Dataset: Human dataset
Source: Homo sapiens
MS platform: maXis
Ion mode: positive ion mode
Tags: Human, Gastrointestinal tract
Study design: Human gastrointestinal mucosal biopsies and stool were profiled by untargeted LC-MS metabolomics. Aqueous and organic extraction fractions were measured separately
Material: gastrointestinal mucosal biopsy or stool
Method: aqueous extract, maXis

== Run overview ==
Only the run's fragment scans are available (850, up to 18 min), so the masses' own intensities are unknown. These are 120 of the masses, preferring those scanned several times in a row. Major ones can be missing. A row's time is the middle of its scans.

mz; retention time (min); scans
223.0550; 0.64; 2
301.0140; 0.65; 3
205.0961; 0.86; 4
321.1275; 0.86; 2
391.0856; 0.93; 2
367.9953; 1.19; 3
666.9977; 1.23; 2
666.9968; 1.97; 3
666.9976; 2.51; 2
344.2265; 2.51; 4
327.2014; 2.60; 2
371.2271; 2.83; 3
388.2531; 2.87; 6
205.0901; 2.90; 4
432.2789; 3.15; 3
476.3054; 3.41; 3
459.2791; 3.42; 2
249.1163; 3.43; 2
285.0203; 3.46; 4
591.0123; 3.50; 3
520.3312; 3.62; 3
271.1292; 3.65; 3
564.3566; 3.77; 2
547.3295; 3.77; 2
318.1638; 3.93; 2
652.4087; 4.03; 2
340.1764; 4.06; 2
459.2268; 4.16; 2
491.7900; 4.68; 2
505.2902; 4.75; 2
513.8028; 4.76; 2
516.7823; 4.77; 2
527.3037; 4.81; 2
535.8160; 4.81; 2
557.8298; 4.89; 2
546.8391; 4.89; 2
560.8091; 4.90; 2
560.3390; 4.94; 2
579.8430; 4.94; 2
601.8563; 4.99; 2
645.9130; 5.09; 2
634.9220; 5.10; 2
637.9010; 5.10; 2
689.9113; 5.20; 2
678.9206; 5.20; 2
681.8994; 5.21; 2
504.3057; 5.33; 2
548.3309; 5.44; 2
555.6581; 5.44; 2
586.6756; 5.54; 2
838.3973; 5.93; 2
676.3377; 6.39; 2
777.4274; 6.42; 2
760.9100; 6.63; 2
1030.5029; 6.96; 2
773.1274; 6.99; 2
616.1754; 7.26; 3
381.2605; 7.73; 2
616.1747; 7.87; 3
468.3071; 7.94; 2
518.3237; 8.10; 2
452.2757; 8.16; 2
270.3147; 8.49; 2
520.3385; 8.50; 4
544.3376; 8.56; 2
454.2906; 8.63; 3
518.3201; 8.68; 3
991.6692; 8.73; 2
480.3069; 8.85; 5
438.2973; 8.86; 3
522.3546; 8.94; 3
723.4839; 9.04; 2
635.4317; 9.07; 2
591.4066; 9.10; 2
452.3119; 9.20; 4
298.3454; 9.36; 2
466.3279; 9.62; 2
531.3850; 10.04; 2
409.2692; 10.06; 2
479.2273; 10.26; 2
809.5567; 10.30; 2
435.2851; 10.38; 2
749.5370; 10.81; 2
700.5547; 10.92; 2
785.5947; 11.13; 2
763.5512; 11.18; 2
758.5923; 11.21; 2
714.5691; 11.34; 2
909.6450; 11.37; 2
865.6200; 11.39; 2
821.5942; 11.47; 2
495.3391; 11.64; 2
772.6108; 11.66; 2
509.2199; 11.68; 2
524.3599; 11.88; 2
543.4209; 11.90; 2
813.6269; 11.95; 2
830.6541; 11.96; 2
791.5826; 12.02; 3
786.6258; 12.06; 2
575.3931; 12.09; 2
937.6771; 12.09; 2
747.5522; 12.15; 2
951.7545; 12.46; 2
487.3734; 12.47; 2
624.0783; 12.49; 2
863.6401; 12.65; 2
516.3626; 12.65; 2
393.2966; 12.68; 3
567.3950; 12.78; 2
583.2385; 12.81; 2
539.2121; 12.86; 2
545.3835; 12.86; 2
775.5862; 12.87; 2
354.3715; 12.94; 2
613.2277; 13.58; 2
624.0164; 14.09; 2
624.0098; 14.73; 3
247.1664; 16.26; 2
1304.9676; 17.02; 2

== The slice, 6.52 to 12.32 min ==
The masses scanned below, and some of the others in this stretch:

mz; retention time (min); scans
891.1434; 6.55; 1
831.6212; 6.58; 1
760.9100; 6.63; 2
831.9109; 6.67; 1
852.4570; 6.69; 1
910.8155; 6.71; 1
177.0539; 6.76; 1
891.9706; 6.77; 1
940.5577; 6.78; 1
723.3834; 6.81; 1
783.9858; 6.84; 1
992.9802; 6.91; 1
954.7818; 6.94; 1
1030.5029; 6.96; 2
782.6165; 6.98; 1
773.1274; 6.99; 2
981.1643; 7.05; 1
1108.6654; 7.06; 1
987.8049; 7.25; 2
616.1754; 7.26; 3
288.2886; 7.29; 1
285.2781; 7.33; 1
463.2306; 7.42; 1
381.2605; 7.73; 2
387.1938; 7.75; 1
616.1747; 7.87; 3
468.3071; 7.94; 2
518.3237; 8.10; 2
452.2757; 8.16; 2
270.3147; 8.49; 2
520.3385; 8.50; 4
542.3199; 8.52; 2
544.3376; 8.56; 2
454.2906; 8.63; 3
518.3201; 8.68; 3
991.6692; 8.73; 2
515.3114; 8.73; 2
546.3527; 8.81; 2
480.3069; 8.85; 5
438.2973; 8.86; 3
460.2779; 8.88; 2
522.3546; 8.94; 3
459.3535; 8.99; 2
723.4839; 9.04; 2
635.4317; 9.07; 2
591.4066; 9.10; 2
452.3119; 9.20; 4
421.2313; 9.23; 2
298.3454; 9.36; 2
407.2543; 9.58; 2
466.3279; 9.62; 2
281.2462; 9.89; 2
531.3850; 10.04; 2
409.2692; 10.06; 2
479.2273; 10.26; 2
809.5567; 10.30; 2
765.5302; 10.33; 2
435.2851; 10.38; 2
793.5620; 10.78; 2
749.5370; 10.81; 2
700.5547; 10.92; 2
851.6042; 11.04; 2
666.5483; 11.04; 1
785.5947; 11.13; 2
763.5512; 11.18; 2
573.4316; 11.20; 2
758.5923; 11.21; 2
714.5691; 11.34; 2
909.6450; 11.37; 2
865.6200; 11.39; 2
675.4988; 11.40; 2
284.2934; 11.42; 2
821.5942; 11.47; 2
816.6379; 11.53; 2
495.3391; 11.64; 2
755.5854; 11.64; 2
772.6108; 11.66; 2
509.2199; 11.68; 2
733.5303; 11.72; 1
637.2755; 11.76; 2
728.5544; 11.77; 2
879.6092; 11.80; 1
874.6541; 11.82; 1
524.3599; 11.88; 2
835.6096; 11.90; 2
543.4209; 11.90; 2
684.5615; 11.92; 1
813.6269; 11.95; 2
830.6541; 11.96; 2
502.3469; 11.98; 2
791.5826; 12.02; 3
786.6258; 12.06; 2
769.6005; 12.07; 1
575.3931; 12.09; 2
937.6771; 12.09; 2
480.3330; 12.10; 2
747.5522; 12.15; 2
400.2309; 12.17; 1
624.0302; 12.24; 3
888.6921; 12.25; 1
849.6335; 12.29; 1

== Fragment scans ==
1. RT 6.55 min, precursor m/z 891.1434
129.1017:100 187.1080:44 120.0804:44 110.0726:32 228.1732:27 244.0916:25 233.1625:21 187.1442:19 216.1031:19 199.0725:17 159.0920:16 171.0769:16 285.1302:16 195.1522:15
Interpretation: Fragments with one fitting formula: 120.0804 C8H10N+.

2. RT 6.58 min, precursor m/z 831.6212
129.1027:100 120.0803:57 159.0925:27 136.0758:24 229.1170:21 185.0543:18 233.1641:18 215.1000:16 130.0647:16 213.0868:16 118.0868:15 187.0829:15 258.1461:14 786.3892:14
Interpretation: Fragments with one fitting formula: 130.0647 C9H8N+, 129.1027 C6H13N2O+, 120.0803 C8H10N+, 118.0868 C5H12NO2+.

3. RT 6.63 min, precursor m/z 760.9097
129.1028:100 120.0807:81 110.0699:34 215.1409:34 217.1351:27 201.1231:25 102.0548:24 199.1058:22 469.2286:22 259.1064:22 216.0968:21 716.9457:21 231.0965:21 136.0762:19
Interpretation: Fragments with one fitting formula: 136.0762 C8H10NO+, 129.1028 C6H13N2O+, 120.0807 C8H10N+, 102.0548 C4H8NO2+.

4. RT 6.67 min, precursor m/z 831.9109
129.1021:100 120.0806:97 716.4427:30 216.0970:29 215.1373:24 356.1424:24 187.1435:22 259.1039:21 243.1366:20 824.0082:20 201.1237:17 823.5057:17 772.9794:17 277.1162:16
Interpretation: Fragments with one fitting formula: 120.0806 C8H10N+.

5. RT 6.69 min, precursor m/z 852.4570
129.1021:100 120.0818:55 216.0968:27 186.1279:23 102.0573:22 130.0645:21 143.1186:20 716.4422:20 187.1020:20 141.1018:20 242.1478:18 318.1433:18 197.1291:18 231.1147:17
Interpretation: Fragments with one fitting formula: 143.1186 C7H15N2O+, 130.0645 C9H8N+.

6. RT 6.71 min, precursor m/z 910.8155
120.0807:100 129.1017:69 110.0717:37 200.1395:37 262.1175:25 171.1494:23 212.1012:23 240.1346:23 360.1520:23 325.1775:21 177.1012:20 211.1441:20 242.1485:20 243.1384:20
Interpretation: Fragments with one fitting formula: 120.0807 C8H10N+.

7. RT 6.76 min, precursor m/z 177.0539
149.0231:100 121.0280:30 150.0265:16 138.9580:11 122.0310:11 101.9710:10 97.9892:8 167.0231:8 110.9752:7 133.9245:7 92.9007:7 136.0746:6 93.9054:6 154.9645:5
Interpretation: The ion is C10H9O3+. A better scan would help confirm this. Confidence 0.98.
Candidates for C10H10O4 [M+H-H2O]+, with the chance of each: 0.32 Monoethyl phthalate, CCOC(=O)c1ccccc1C(=O)O | 0.68 not listed
Annotated peaks: 121.0280 = C7H5O2+ (C3H4O lost) | 149.0231 = C8H5O3+ (C2H4 lost)

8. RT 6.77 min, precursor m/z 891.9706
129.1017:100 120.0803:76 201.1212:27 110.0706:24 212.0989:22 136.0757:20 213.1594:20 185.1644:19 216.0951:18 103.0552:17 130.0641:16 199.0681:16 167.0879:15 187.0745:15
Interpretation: Fragments with one fitting formula: 120.0803 C8H10N+, 103.0552 C8H7+.

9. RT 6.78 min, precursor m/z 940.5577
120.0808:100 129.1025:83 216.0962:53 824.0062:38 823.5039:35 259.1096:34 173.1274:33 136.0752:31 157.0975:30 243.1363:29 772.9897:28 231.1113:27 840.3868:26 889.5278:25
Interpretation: Fragments with one fitting formula: 120.0808 C8H10N+.

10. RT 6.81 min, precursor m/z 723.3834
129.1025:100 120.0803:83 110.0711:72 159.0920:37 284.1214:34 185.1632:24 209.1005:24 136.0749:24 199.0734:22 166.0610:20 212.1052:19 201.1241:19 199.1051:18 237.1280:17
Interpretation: Best ion formula, uncertain: C41H51N6O6+. Confidence 0.53.
Annotated peaks: 110.0711 = C5H8N3+ | 120.0803 = C8H10N+ | 129.1025 = C6H13N2O+ | 136.0749 = C8H10NO+ | 159.0920 = C10H11N2+ | 166.0610 = C7H8N3O2+ | 201.1241 = C9H17N2O3+

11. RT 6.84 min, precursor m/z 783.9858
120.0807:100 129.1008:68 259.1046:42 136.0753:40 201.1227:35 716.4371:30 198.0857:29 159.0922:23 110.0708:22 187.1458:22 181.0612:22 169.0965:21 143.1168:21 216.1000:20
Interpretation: Fragments with one fitting formula: 120.0807 C8H10N+.

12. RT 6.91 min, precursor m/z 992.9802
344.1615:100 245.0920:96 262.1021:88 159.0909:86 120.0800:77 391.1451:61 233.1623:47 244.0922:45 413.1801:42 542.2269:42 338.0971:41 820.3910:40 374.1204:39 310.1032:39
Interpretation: Fragments with one fitting formula: 159.0909 C10H11N2+.

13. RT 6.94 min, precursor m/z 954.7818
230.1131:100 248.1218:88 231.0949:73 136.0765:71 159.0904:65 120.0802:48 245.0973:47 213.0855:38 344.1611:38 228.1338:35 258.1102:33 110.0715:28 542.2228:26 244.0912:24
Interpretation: Fragments with one fitting formula: 136.0765 C8H10NO+, 120.0802 C8H10N+.

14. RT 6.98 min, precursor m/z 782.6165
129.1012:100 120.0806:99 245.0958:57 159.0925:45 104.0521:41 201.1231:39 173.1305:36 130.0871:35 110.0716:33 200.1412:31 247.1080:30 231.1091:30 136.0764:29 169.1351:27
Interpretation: Fragments with one fitting formula: 136.0764 C8H10NO+, 130.0871 C6H12NO2+, 120.0806 C8H10N+.

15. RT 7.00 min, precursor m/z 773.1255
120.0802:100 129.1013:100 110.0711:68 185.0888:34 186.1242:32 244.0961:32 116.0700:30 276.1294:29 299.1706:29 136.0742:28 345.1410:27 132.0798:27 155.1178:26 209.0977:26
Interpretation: Fragments with one fitting formula: 120.0802 C8H10N+, 116.0700 C5H10NO2+.

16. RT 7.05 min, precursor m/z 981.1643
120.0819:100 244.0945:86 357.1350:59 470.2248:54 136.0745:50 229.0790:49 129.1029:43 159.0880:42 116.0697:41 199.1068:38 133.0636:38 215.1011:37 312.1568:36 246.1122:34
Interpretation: Fragments with one fitting formula: 129.1029 C6H13N2O+, 116.0697 C5H10NO2+.

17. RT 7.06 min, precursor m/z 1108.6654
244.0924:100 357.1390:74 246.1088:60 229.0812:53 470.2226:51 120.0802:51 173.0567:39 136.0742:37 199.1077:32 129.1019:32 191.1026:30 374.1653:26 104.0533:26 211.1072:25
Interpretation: Fragments with one fitting formula: 120.0802 C8H10N+.

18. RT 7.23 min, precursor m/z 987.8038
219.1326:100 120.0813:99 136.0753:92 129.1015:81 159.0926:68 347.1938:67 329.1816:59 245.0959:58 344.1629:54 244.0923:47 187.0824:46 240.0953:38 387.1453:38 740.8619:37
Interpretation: Fragments with one fitting formula: 120.0813 C8H10N+.

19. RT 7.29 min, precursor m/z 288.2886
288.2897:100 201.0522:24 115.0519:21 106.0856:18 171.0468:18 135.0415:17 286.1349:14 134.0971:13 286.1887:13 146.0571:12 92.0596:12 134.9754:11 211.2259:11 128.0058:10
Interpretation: Best ion formula, uncertain: C17H38NO2+. Some main peaks are unassigned, so the spectrum may be mixed.

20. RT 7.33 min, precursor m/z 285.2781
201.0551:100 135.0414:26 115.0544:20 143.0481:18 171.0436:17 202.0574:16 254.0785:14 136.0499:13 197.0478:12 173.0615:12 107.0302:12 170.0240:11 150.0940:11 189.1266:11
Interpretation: Best ion formula, uncertain: C18H37O2+. Some main peaks are unassigned, so the spectrum may be mixed.

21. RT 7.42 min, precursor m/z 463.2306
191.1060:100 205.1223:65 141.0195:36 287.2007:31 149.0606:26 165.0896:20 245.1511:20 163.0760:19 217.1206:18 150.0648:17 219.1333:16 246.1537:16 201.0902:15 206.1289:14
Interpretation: Best ion formula, uncertain: C25H35O8+. A better scan would help confirm this. Confidence 0.83.
Annotated peaks: 149.0606 = C9H9O2+ | 163.0760 = C10H11O2+ | 165.0896 = C10H13O2+ | 191.1060 = C12H15O2+ | 201.0902 = C13H13O2+ | 205.1223 = C13H17O2+ | 217.1206 = C14H17O2+ | 245.1511 = C16H21O2+ | 287.2007 = C19H27O2+ (C6H8O6 lost)

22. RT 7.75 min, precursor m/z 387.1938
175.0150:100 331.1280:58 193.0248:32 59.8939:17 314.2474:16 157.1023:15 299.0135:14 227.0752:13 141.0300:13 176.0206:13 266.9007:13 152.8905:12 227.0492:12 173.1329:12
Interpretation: Best ion formula, uncertain: C21H27N2O5+. A better scan would help confirm this.

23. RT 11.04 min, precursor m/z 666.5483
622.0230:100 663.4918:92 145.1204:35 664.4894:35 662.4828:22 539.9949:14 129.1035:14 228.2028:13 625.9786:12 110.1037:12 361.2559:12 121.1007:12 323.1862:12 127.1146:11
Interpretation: Fragments with one fitting formula: 121.1007 C9H13+.

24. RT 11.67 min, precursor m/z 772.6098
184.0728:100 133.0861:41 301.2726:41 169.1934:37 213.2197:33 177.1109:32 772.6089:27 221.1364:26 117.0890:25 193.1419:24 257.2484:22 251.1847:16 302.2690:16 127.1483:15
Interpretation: Fragments with one fitting formula: 169.1934 C12H25+, 127.1483 C9H19+.

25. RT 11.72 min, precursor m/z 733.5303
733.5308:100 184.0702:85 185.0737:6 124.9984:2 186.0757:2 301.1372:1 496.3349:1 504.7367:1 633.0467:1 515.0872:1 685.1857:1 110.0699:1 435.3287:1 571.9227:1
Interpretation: Best ion formula, uncertain: C42H74N2O6P+. A better scan would help confirm this.

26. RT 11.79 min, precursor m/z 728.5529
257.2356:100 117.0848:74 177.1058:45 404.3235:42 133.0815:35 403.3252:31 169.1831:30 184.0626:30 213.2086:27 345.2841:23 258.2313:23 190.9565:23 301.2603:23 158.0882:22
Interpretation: Best ion formula, uncertain: C41H79NO7P+. A better scan would help confirm this.

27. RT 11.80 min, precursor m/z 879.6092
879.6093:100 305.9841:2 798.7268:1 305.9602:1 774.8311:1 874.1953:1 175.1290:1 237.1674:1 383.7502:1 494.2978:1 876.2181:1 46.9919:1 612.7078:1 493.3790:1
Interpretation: Best ion formula, uncertain: C48H89NaO10P+. Another ion of the same compound would help confirm this.

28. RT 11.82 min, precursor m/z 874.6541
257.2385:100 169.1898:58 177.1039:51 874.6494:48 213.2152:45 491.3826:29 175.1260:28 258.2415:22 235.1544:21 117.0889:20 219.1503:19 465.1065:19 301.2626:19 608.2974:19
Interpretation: Best ion formula, uncertain: C48H93NO10P+. A better scan would help confirm this.

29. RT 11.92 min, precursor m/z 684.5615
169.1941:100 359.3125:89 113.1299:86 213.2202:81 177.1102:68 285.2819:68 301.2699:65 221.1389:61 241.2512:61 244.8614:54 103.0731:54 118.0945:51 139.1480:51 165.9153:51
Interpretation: Best ion formula, uncertain: C36H78NO10+. This spectrum alone may not be enough to confirm it.

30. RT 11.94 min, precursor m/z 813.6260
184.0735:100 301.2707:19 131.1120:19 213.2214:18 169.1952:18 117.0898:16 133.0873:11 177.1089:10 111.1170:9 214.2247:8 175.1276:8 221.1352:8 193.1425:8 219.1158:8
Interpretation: Fragments with one fitting formula: 169.1952 C12H25+, 111.1170 C8H15+.

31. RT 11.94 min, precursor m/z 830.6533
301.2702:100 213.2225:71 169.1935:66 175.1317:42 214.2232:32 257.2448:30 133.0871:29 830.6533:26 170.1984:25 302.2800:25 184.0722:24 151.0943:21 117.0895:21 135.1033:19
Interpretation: Fragments with one fitting formula: 169.1935 C12H25+.

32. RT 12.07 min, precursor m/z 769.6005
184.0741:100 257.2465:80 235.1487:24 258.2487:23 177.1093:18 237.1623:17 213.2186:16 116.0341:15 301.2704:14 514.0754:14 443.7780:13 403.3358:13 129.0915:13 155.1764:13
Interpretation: Fragments with one fitting formula: 129.0915 C7H13O2+, 116.0341 C4H6NO3+.

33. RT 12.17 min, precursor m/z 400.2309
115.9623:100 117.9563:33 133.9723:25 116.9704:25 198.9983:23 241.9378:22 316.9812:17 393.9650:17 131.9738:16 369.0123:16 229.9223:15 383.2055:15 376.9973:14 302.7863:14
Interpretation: Losses from the precursor: NH3 to 383.2055.

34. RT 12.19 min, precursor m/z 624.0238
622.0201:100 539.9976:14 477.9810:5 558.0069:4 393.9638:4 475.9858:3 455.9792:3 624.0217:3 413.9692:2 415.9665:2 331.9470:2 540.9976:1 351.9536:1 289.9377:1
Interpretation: Reads as inorganic or metal-containing ion. A better scan would help confirm this. Confidence 0.76.

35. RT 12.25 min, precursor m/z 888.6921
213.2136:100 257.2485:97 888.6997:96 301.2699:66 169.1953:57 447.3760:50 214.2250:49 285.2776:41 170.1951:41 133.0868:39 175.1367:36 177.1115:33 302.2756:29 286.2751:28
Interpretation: Fragments with one fitting formula: 169.1953 C12H25+.

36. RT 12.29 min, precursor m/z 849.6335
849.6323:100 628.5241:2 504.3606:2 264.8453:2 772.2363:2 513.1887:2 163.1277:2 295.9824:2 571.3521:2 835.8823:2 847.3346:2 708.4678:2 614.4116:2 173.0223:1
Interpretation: Best ion formula, uncertain: C45H90N2O10P+. Another ion of the same compound would help confirm this.

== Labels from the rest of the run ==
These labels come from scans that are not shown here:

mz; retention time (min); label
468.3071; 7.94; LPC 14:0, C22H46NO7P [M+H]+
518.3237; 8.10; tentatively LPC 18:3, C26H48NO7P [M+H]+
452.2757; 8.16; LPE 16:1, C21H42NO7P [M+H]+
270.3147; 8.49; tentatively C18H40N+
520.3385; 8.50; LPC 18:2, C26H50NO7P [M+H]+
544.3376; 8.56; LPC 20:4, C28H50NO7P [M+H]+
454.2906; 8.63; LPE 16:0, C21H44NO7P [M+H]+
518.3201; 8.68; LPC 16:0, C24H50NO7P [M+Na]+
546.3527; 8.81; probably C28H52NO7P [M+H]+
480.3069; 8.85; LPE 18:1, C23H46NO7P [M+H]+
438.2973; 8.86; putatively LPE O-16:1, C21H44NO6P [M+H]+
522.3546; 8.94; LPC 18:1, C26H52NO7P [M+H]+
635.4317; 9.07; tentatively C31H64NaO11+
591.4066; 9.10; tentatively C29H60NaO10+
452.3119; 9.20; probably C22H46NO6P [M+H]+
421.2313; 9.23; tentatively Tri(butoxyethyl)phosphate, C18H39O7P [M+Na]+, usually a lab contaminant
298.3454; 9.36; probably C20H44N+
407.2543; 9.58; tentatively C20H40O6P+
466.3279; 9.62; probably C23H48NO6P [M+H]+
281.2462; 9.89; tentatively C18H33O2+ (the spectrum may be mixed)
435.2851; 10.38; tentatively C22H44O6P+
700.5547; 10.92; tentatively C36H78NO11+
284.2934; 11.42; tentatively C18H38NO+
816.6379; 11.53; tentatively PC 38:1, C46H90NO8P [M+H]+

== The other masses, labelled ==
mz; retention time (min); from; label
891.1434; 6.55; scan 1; unlabelled
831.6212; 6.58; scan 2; unlabelled
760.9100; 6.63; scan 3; unlabelled
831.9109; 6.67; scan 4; unlabelled
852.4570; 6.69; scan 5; unlabelled
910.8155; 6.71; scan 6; unlabelled
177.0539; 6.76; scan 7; probably C10H9O3+
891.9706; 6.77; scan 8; unlabelled
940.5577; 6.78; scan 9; unlabelled
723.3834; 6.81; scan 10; tentatively C41H51N6O6+
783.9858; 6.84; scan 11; unlabelled
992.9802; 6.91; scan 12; unlabelled
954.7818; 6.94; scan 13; unlabelled
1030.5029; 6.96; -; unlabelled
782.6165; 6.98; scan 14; unlabelled
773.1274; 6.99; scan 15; unlabelled
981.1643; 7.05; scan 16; unlabelled
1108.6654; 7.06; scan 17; unlabelled
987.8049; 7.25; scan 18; unlabelled
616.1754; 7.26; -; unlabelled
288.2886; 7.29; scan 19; tentatively C17H38NO2+ (the spectrum may be mixed)
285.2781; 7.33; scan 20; tentatively C18H37O2+ (the spectrum may be mixed)
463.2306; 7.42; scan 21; tentatively C25H35O8+
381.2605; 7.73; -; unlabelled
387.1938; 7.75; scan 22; tentatively C21H27N2O5+
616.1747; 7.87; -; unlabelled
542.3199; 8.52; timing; probably [M+Na]+ of the molecule that gives 520.3385 (LPC 18:2)
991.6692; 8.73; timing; probably [2M+H]+ of the molecule that gives 518.3201 (LPC 16:0)
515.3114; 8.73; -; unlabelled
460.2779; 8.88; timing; probably [M+Na]+ of the molecule that gives 438.2973 (putatively LPE O-16:1)
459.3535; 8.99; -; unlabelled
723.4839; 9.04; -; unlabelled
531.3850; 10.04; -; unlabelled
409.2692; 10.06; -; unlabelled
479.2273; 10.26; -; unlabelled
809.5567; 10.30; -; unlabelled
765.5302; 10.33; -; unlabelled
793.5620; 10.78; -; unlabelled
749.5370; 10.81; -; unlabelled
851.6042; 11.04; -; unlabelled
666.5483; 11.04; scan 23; unlabelled
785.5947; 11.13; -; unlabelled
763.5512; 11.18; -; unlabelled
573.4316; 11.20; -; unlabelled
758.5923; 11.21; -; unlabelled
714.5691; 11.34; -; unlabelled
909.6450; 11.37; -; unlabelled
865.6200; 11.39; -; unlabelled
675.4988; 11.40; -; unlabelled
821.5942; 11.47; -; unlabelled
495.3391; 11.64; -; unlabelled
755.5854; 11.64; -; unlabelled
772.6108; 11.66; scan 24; unlabelled
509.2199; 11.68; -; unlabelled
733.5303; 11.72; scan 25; tentatively C42H74N2O6P+
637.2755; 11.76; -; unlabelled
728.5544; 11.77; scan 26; tentatively C41H79NO7P+
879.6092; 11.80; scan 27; tentatively C48H89NaO10P+
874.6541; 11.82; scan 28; tentatively C48H93NO10P+
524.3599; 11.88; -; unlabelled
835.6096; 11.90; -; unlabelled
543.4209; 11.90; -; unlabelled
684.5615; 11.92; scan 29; tentatively C36H78NO10+
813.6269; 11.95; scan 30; unlabelled
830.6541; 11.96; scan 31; unlabelled
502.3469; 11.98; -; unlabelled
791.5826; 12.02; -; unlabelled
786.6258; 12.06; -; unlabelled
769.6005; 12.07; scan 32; unlabelled
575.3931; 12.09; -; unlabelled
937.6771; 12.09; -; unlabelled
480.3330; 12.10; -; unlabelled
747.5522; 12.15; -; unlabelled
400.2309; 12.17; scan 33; unlabelled
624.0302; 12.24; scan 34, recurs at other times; probably an inorganic or metal-containing ion (perhaps background, or a peak's tail)
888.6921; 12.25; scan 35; unlabelled
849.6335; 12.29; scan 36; tentatively C45H90N2O10P+

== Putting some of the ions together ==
- At 8.50 min, 2 masses probably come from one molecule, LPC 18:2 (C26H50NO7P): 520.3385 [M+H]+ and 542.3199 [M+Na]+.
- At 8.68 min, 2 masses probably come from one molecule, LPC 16:0 (C24H50NO7P): 518.3201 [M+Na]+ and 991.6692 [2M+H]+.
- At 8.86 min, 2 masses probably come from one molecule, putatively LPE O-16:1 (C21H44NO6P): 438.2973 [M+H]+ and 460.2779 [M+Na]+.